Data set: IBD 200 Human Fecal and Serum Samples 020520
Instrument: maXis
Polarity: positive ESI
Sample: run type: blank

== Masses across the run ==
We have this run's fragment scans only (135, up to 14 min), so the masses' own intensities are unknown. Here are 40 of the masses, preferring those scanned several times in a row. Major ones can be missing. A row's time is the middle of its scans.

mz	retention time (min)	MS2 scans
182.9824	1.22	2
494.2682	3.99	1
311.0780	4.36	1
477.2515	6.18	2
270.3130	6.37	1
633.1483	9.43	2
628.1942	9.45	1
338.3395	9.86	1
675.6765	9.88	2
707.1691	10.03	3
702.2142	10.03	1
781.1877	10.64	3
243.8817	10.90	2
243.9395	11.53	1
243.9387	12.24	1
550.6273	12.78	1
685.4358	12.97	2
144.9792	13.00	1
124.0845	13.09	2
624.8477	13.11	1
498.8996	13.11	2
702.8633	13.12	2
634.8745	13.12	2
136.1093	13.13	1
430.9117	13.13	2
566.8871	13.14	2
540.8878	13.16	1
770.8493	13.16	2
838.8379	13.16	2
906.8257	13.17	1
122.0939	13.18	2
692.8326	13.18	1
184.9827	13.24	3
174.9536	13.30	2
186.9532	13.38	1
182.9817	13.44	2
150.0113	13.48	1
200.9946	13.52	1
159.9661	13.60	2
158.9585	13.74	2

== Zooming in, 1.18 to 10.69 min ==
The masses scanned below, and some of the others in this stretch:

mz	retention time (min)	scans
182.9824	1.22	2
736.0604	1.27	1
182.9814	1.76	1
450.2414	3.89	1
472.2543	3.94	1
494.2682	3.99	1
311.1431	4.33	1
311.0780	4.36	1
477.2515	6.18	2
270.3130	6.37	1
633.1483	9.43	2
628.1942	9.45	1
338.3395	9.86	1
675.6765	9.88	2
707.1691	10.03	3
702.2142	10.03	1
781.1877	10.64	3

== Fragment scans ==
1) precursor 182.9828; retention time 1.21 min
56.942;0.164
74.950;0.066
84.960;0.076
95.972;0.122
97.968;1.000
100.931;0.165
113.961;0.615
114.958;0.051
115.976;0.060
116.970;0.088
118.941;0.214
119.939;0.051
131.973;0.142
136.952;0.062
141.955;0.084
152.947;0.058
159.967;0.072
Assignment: Likely inorganic or metal-containing ion. Confidence 0.80.

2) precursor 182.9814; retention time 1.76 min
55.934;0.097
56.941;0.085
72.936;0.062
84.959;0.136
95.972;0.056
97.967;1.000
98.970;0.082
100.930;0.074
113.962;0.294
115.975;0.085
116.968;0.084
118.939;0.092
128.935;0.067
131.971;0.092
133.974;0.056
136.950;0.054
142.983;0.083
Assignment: Likely inorganic or metal-containing ion. Confidence 0.80.

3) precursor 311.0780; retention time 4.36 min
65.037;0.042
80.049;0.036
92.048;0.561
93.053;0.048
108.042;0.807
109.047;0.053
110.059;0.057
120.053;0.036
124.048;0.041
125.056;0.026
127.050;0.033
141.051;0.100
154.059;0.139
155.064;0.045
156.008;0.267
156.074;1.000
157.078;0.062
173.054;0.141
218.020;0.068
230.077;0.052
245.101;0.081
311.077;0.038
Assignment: Likely Sulfadimethoxine, COc1cc(NS(=O)(=O)c2ccc(N)cc2)nc(OC)n1 (C12H14N4O4S, [M+H]+). Confidence 0.77. Class: Benzene and substituted derivatives.
Chance of each structure for C12H14N4O4S [M+H]+:
  Sulfadimethoxine, COc1cc(NS(=O)(=O)c2ccc(N)cc2)nc(OC)n1: 77%
  sulphamoprine, COc1cc(OC)nc(NS(=O)(=O)c2ccc(N)cc2)n1: 9%
  Sulfadoxine, COc1ncnc(NS(=O)(=O)c2ccc(N)cc2)c1OC: 5%
  something else: 9%
Peaks:
  m/z 65.037 C5H5+
  m/z 92.048 C6H6N+ (*c1ccc(N)cc1)
  m/z 110.059 C6H8NO+
  m/z 173.054 C6H9N2O4+ (C6H6N2S lost)
  m/z 245.101 C12H13N4O2+ (H2O2S lost)
  m/z 311.077 C12H15N4O4S+ precursor

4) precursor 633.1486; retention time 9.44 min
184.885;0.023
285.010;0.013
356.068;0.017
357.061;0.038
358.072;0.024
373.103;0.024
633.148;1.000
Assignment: Best ion formula, uncertain: C27H30NaO16+. A better scan would help confirm this. Confidence 0.74.
Peaks:
  m/z 285.010 C7H9O12+
  m/z 373.103 C21H18NaO5+
  m/z 633.148 C27H30NaO16+ precursor

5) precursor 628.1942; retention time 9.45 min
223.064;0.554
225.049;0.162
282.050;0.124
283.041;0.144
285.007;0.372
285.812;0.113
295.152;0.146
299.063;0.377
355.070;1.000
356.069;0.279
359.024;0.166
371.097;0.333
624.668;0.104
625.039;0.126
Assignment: Likely siloxane background ion. Confidence 0.59.

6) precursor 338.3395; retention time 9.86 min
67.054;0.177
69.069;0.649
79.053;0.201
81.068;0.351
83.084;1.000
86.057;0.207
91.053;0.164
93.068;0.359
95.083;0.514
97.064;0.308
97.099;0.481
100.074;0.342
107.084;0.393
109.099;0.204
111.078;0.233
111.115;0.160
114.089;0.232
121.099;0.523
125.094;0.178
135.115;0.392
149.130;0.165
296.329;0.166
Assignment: Tentatively the lipid FA 22:1 amide (C22H43NO, [M+H]+). Confidence 0.52.
Peaks:
  m/z 67.054 C5H7+
  m/z 69.069 C5H9+
  m/z 79.053 C6H7+
  m/z 81.068 C6H9+
  m/z 83.084 C6H11+
  m/z 91.053 C7H7+
  m/z 97.064 C6H9O+
  m/z 97.099 C7H13+
  m/z 100.074 C5H10NO+
  m/z 107.084 C8H11+
  m/z 121.099 C9H13+
  m/z 135.115 C10H15+
  m/z 296.329 C20H42N+ (C2H2O lost)

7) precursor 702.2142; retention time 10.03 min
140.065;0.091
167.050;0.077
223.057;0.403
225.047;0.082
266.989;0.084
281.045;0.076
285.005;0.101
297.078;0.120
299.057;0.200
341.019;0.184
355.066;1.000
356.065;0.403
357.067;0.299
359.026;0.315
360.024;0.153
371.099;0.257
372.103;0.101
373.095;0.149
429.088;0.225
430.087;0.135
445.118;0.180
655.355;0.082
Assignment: Likely siloxane background ion. Confidence 0.95.

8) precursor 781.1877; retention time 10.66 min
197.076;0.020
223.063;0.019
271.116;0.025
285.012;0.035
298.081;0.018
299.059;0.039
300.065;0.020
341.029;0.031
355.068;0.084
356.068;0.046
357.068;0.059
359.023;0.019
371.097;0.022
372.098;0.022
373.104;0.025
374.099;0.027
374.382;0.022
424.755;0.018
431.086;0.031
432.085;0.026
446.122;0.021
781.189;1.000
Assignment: Likely siloxane background ion. A better scan would help confirm this. Confidence 0.93.

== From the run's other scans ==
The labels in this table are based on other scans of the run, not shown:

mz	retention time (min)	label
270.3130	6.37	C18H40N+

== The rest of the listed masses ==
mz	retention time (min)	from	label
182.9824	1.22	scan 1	probably an inorganic or metal-containing ion
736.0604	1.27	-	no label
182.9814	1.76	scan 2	probably an inorganic or metal-containing ion
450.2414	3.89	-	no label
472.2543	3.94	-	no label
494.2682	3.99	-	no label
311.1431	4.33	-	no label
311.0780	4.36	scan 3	likely Sulfadimethoxine, C12H14N4O4S [M+H]+, often an added standard
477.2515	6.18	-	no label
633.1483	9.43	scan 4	tentatively C27H30NaO16+
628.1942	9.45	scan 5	probably a siloxane background ion
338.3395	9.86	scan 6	tentatively FA 22:1 amide, C22H43NO [M+H]+, usually a lab contaminant
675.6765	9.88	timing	probably [2M+H]+ of the molecule that gives 338.3395 (tentatively FA 22:1 amide), usually a lab contaminant
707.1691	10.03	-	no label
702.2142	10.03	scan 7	probably a siloxane background ion
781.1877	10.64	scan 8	probably a siloxane background ion

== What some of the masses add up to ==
- At 9.86 min, 2 masses probably come from one molecule, tentatively FA 22:1 amide (C22H43NO), usually a lab contaminant: 338.3395 [M+H]+ and 675.6765 [2M+H]+.